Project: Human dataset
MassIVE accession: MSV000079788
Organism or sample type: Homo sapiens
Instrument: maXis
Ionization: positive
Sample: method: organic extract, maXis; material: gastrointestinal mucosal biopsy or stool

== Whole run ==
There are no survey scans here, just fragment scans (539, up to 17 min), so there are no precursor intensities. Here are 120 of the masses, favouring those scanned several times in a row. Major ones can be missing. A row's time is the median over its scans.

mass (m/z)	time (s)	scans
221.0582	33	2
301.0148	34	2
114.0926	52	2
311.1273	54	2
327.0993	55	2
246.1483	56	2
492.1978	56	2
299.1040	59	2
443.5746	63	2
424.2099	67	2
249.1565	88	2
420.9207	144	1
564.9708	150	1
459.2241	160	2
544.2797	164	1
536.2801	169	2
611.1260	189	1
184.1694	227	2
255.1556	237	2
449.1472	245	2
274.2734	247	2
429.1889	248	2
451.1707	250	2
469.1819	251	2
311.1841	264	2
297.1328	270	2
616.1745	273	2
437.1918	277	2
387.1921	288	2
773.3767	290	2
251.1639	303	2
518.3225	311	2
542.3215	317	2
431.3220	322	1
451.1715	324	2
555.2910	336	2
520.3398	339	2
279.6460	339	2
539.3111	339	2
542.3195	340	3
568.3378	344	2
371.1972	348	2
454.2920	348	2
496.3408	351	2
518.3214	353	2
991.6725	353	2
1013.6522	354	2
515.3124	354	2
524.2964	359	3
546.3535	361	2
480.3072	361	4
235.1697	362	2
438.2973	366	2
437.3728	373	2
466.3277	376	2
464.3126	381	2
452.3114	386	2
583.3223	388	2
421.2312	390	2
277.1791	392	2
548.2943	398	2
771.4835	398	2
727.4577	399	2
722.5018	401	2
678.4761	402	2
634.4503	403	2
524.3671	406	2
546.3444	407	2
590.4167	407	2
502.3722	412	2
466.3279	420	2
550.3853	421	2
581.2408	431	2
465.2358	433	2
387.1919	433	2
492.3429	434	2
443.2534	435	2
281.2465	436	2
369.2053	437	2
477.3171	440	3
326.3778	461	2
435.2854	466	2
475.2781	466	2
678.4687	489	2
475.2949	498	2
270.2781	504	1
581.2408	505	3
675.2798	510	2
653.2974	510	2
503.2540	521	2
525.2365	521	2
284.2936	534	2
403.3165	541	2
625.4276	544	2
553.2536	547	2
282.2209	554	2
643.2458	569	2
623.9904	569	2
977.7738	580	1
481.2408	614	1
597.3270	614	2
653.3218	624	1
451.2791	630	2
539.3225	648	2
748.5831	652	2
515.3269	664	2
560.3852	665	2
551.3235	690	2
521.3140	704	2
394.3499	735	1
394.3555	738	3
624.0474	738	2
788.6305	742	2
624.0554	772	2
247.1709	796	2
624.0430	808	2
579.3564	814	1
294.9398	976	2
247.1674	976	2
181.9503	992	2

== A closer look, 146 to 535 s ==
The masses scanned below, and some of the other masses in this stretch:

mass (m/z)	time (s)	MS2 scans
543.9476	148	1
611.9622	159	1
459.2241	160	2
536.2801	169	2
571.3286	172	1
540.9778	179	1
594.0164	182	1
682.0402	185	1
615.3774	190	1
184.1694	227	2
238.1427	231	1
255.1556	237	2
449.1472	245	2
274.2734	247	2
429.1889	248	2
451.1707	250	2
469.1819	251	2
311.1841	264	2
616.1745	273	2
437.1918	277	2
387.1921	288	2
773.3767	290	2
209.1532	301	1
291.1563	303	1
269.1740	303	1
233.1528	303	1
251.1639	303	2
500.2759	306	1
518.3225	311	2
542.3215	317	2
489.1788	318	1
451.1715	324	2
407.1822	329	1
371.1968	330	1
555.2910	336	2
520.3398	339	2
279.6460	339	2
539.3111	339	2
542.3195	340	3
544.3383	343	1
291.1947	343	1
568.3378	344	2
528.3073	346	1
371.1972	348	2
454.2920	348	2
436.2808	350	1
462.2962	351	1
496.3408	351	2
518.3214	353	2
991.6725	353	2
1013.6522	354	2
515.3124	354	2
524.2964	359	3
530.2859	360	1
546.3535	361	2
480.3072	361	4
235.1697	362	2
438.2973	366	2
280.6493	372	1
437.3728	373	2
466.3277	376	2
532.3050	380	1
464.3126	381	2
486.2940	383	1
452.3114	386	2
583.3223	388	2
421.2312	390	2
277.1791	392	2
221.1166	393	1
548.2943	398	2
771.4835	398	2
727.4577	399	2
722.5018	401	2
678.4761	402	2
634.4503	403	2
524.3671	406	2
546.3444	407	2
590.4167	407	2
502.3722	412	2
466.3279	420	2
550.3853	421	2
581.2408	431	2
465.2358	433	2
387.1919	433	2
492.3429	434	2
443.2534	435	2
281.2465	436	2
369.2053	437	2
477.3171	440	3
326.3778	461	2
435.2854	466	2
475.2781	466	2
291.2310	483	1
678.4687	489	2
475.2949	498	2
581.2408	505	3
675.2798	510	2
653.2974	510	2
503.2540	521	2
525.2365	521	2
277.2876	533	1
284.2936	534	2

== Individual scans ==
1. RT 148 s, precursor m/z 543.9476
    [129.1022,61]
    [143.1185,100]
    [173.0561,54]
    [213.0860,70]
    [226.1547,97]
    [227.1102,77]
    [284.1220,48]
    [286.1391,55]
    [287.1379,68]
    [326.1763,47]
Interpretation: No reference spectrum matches. No confident formula. Fragments with one fitting formula: 143.1185 C7H15N2O+.

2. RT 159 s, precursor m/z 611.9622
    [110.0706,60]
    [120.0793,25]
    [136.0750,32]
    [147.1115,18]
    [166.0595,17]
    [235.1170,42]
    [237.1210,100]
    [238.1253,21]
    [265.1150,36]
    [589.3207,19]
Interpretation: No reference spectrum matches. No confident formula. Fragments with one fitting formula: 110.0706 C5H8N3+.

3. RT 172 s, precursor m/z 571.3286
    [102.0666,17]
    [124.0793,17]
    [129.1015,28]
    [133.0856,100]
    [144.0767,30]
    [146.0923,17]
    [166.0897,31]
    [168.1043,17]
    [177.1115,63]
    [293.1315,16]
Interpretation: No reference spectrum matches. No confident formula. Fragments with one fitting formula: 146.0923 C5H12N3O2+, 144.0767 C5H10N3O2+.

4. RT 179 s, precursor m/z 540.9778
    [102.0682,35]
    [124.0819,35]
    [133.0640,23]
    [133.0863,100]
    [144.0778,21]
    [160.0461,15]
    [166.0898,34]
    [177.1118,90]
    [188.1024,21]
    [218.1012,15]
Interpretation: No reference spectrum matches. No confident formula. Fragments with one fitting formula: 133.0863 C6H13O3+.

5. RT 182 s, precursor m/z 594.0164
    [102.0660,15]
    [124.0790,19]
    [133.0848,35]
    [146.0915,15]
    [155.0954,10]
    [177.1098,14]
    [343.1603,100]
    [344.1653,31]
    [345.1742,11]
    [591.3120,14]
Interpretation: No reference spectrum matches. No confident formula. Fragments with one fitting formula: 102.0660 C3H8N3O+.

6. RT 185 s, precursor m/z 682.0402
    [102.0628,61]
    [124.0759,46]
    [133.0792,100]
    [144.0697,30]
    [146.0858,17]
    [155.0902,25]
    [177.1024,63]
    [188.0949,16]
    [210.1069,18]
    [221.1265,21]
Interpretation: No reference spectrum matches. No confident formula. Fragments with one fitting formula: 124.0759 C7H10NO+.

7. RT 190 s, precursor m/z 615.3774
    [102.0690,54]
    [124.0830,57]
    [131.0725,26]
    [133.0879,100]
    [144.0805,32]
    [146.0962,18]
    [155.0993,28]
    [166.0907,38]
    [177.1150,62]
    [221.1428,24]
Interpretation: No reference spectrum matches. No confident formula. Fragments with one fitting formula: 146.0962 C10H12N+, 144.0805 C10H10N+.

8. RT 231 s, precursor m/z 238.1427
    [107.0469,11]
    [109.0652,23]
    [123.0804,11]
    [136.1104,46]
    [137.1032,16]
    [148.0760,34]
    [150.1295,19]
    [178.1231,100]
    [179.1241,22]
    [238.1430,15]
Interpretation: The ion is C13H20NO3+. (p = 0.94).
Peak assignments: 109.0652: C7H9O+ | 123.0804: C8H11O+ | 148.0760: C9H10NO+ (C4H10O2 lost) | 178.1231: C11H16NO+ (C2H4O2 lost) | 238.1430: C13H20NO3+ (precursor)

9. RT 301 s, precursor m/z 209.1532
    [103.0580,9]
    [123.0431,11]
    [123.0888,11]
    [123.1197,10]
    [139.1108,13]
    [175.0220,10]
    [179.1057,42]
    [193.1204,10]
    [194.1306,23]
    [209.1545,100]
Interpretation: Ion formula probably C13H21O2+.

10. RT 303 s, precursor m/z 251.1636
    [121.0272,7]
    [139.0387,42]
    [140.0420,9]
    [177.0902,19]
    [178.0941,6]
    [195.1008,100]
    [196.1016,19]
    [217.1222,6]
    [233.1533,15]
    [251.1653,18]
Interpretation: C15H23O3+; most likely C15H22O3 as [M+H]+. No structure assigned. This scan alone may not settle the call. (p = 0.76).
Peak assignments: 139.0387: C7H7O3+ | 177.0902: C11H13O2+ (C4H10O lost) | 195.1008: C11H15O3+ (C4H8 lost) | 217.1222: C14H17O2+ | 233.1533: C15H21O2+ (H2O lost) | 251.1653: C15H23O3+ (precursor)

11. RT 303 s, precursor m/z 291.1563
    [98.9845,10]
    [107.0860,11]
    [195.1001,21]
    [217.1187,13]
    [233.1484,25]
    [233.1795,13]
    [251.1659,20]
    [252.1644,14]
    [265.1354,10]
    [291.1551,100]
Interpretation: Ion formula probably C15H24NaO4+. This scan alone may not settle the call.

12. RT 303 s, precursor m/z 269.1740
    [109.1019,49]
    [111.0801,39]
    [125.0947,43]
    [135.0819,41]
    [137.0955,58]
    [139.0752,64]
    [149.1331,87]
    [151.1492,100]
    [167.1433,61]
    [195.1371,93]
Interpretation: The ion is C15H25O4+. (p = 0.99).
Peak assignments: 109.1019: C8H13+ | 111.0801: C7H11O+ | 137.0955: C9H13O+ | 139.0752: C8H11O2+ | 149.1331: C11H17+ | 167.1433: C11H19O+ | 195.1371: C12H19O2+ (C3H6O2 lost)

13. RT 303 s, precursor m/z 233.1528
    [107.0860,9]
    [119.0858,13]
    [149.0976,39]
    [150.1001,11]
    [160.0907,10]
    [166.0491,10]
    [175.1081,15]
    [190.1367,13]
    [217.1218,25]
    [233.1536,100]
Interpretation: The ion is C15H21O2+.

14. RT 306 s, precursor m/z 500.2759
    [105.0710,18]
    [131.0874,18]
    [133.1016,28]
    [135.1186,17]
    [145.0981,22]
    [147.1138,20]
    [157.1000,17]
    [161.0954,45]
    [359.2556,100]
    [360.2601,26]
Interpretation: Ion formula probably C25H43NO7P+. This scan alone may not settle the call.

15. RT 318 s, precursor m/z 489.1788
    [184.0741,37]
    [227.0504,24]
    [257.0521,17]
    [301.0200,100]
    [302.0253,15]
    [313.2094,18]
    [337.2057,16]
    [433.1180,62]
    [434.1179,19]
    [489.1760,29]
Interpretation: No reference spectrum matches. No confident formula. Precursor loses C4H8 to 433.1180.

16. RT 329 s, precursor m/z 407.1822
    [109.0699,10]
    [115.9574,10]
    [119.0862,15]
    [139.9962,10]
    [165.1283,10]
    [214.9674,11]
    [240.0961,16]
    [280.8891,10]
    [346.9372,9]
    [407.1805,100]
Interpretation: Ion formula probably C23H28NaO5+.

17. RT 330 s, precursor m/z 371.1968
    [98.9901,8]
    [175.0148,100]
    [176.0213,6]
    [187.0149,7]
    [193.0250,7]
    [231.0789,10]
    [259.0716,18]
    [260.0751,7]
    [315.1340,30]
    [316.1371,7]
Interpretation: Ion formula probably C19H32O5P+. This scan alone may not settle the call. (p = 0.74).
Peak assignments: 175.0148: C6H8O4P+ | 187.0149: C7H8O4P+ | 193.0250: C6H10O5P+ | 231.0789: C10H16O4P+ | 315.1340: C15H24O5P+ (C4H8 lost)

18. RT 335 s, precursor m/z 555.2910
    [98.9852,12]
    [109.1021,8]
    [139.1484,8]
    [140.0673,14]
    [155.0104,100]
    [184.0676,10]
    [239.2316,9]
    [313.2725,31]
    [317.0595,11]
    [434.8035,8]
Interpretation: A weak lead: LPI 16:0, C25H49O12P, [M+H-H2O]+. This scan alone may not settle the call. (p = 0.69).
Peak assignments: 109.1021: C8H13+ | 139.1484: C10H19+ | 155.0104: C3H8O5P+ | 313.2725: C19H37O3+

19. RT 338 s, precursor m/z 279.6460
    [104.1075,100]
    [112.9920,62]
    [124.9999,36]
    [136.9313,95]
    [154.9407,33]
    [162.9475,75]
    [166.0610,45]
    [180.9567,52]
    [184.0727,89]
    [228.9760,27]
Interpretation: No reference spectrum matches. No confident formula.

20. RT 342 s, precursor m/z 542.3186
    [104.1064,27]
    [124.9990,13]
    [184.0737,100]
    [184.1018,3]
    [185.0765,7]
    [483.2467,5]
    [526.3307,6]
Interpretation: Probably LPC 20:5, C28H48NO7P, as [M+H]+. (p = 0.78).
Peak assignments: 104.1064: C5H14NO+ | 124.9990: C2H6O4P+ | 184.0737: C5H15NO4P+

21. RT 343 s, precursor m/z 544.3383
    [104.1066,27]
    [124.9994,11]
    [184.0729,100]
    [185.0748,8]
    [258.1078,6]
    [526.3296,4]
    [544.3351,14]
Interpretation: Probably LPC 20:4, C28H50NO7P, as [M+H]+. (p = 0.86).
Peak assignments: 104.1066: C5H14NO+ | 124.9994: C2H6O4P+ | 184.0729: C5H15NO4P+ | 544.3351: C28H51NO7P+ (precursor)

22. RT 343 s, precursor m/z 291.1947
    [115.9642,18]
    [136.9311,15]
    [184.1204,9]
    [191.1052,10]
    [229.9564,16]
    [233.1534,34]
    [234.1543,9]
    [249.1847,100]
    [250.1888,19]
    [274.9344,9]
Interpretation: The ion is C18H27O3+. (p = 0.99).
Peak assignments: 233.1534: C15H21O2+ (C3H6O lost) | 249.1847: C16H25O2+ (C2H2O lost)
Ranked candidates for C18H26O3 [M+H]+: Inocoterone acetate, CCC1=C2CCC3(C)C(OC(C)=O)CCC3C2CCC1=O 11% | COc1cc(C)c(OC(C)=O)c2c1C(C)CCC2C(C)C 4% | Octinoxate, CCCCC(CC)COC(=O)C=Cc1ccc(OC)cc1 4% | something else 81%

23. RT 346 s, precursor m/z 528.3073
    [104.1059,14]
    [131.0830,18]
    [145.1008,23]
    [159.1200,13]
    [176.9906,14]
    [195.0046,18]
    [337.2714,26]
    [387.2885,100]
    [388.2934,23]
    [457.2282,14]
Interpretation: Ion formula probably C27H47NO7P+.

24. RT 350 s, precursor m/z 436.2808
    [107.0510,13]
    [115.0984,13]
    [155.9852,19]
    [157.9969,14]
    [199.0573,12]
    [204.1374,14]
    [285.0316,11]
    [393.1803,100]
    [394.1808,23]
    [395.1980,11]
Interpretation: Ion formula probably C21H43NO6P+. This scan alone may not settle the call. Some main peaks are unassigned, so the spectrum may be mixed.

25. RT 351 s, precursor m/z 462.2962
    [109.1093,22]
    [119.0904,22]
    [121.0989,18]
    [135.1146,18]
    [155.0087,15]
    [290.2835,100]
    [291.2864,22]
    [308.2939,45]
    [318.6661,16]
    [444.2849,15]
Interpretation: Ion formula probably C23H45NO6P+. This scan alone may not settle the call.

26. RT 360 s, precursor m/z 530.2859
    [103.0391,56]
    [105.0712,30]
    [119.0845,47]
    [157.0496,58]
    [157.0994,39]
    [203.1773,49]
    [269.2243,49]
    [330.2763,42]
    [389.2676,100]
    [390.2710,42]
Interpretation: Ion formula probably C26H45NO8P+. This scan alone may not settle the call.

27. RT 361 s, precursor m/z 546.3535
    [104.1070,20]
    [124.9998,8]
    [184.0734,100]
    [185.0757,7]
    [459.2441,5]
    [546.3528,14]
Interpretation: C28H53NO7P+; most likely C28H52NO7P as [M+H]+. No structure assigned. (p = 0.97).
Peak assignments: 104.1070: C5H14NO+ | 124.9998: C2H6O4P+ | 184.0734: C5H15NO4P+ | 546.3528: C28H53NO7P+ (precursor)

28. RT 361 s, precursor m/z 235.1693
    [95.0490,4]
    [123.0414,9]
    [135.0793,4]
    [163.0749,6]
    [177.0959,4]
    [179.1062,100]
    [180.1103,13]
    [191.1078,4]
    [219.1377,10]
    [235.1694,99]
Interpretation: C15H23O2+; most likely C15H22O2 as [M+H]+. No structure assigned. This scan alone may not settle the call. (p = 0.89).
Peak assignments: 95.0490: C6H7O+ | 163.0749: C10H11O2+ (C5H12 lost) | 179.1062: C11H15O2+ (C4H8 lost) | 219.1377: C14H19O2+ (CH4 lost) | 235.1694: C15H23O2+ (precursor)

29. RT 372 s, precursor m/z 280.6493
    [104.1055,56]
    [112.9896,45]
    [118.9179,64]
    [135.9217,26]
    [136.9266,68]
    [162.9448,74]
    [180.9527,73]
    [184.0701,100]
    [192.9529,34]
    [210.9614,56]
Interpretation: Reads as inorganic or metal-containing ion. (p = 0.80)

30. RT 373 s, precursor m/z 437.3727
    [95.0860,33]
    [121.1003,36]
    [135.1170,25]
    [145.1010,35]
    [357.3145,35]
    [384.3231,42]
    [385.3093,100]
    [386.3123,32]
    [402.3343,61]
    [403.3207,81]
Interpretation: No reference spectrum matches. No confident formula. Fragments with one fitting formula: 145.1010 C11H13+, 135.1170 C10H15+, 95.0860 C7H11+.

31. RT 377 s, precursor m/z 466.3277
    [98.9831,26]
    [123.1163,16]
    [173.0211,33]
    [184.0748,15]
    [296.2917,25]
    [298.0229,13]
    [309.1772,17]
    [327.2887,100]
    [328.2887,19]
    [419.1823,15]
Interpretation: Ion formula probably C23H49NO6P+.

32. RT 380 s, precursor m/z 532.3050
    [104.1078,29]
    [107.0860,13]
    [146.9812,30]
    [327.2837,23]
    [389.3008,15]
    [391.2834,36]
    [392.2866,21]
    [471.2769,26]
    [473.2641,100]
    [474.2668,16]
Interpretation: Ion formula probably C26H47NO8P+. This scan alone may not settle the call. (p = 0.69).
Peak assignments: 104.1078: C5H14NO+ | 107.0860: C8H11+ | 391.2834: C24H39O4+ | 471.2769: C24H42NO6P+• | 473.2641: C24H42O7P+ (C2H5NO lost)

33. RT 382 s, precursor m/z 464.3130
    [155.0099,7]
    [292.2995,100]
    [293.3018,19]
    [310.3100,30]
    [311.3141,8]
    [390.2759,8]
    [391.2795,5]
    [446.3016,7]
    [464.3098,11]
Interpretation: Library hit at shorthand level: LPE O-18:2 | C23H46NO6P | [M+H]+. The chain is known only by its carbons and double bonds.
Peak assignments: 155.0099: C3H8O5P+ | 292.2995: C20H38N+ | 310.3100: C20H40NO+ | 390.2759: C20H41NO4P+ (C3H6O2 lost) | 446.3016: C23H45NO5P+ (H2O lost) | 464.3098: C23H47NO6P+ (precursor)

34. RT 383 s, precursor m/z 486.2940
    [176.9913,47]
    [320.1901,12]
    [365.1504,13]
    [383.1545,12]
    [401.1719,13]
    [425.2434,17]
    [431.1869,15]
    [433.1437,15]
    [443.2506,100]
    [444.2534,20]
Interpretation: Elutes with scan 33, and the two masses fit one molecule, C23H46NO6P, as [M+H]+ there and [M+Na]+ here. The ion is then C23H46NNaO6P+.

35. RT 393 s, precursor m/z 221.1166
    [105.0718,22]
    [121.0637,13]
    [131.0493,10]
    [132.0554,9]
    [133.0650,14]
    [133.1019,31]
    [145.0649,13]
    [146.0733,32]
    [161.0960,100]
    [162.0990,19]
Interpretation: The ion is C13H17O3+. (p = 1.00).
Peak assignments: 131.0493: C9H7O+ (C4H10O2 lost) | 133.0650: C9H9O+ (C4H8O2 lost) | 133.1019: C10H13+ (C3H4O3 lost) | 145.0649: C10H9O+ (C3H8O2 lost) | 146.0733: C10H10O+• | 161.0960: C11H13O+ (C2H4O2 lost)

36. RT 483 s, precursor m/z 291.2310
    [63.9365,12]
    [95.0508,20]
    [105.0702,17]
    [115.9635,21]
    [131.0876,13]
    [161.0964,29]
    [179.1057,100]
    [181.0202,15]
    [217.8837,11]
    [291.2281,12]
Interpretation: The ion is C19H31O2+. (p = 0.93).
Peak assignments: 105.0702: C8H9+ | 161.0964: C11H13O+ | 179.1057: C11H15O2+
Ranked candidates for C19H30O2 [M+H]+: androst-5-en-3beta,17beta-diol, CC12CCC(O)CC1=CCC1C2CCC2(C)C(O)CCC12 11% | octyl 4-tert-butylbenzoate, CCCCCCCCOC(=O)c1ccc(C(C)(C)C)cc1 4% | 6-methylheptyl 4-tert-butylbenzoate, CC(C)CCCCCOC(=O)c1ccc(C(C)(C)C)cc1 4% | something else 81%

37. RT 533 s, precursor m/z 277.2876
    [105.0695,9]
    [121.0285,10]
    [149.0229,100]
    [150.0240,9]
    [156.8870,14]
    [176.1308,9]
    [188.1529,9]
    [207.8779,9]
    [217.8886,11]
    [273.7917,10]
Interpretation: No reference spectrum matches. No confident formula.

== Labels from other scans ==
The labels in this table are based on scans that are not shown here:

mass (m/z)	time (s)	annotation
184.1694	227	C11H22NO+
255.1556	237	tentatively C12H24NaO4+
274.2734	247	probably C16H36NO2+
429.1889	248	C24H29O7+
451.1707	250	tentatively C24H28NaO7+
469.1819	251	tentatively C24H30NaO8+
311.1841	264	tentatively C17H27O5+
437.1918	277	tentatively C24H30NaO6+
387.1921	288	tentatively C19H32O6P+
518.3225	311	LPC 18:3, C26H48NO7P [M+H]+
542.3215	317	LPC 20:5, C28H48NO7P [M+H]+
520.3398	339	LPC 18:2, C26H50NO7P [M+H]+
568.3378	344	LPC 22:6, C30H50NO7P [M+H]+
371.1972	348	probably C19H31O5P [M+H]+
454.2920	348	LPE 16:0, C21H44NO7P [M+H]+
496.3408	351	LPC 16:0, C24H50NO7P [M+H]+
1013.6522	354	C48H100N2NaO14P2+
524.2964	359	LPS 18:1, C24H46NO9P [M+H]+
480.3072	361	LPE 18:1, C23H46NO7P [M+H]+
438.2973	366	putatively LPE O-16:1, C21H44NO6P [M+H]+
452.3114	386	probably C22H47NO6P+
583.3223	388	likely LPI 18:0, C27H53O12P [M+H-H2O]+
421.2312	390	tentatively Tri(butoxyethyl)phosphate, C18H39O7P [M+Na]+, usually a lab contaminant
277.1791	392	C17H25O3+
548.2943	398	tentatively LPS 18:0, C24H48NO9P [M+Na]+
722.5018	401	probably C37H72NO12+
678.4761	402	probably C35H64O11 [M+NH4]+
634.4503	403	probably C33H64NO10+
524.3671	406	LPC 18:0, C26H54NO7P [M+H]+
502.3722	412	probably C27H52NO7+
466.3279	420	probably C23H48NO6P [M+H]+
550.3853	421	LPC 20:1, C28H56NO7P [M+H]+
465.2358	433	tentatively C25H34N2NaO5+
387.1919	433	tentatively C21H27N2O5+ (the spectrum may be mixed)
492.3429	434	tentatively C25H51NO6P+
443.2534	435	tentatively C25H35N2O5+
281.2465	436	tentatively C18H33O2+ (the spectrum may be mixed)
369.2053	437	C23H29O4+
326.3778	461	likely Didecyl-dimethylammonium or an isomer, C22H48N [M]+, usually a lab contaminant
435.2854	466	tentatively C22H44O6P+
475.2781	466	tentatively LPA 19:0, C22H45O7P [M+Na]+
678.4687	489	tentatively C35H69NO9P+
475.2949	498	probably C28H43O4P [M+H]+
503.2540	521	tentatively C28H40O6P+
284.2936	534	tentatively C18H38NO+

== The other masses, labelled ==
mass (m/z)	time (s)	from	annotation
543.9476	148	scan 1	no label
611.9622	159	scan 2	no label
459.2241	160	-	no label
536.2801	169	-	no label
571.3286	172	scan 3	no label
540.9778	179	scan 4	no label
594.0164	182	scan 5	no label
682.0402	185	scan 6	no label
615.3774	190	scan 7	no label
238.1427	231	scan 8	C13H20NO3+
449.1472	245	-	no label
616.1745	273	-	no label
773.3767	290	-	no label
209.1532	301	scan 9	tentatively C13H21O2+
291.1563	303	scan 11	tentatively C15H24NaO4+
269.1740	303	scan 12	C15H25O4+
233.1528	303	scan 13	probably C15H21O2+
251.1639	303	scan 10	probably C15H22O3 [M+H]+
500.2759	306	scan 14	tentatively C25H43NO7P+
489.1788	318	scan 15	no label
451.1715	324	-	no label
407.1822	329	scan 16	tentatively C23H28NaO5+
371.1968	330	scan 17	tentatively C19H32O5P+
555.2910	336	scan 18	tentatively LPI 16:0, C25H49O12P [M+H-H2O]+
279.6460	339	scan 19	no label
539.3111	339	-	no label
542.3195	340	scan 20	likely LPC 20:5, C28H48NO7P [M+H]+
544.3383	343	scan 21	likely LPC 20:4, C28H50NO7P [M+H]+
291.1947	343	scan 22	C18H27O3+
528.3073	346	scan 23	tentatively C27H47NO7P+
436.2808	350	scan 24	tentatively C21H43NO6P+ (the spectrum may be mixed)
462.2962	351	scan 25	tentatively C23H45NO6P+
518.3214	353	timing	probably [M+Na]+ of the molecule that gives 496.3408 (LPC 16:0)
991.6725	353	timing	probably [2M+H]+ of the molecule that gives 496.3408 (LPC 16:0)
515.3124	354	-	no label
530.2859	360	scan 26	tentatively C26H45NO8P+
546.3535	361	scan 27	probably C28H52NO7P [M+H]+
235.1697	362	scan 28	probably C15H22O2 [M+H]+
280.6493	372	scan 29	probably an inorganic or metal-containing ion
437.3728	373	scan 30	no label
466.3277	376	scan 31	tentatively C23H49NO6P+
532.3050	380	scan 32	tentatively C26H47NO8P+
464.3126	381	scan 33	putatively LPE O-18:2, C23H46NO6P [M+H]+
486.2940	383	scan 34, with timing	probably [M+Na]+ of the molecule that gives 464.3126 (putatively LPE O-18:2)
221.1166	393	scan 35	C13H17O3+
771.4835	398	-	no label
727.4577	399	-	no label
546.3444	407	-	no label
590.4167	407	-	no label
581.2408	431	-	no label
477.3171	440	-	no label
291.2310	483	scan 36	C19H31O2+
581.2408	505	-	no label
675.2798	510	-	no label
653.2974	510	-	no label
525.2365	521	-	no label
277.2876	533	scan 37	no label

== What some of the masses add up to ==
- At 351 s, 3 masses probably come from one molecule, LPC 16:0 (C24H50NO7P): 496.3408 [M+H]+, 518.3214 [M+Na]+ and 991.6725 [2M+H]+.
- At 381 s, 2 masses probably come from one molecule, putatively LPE O-18:2 (C23H46NO6P): 464.3126 [M+H]+ and 486.2940 [M+Na]+.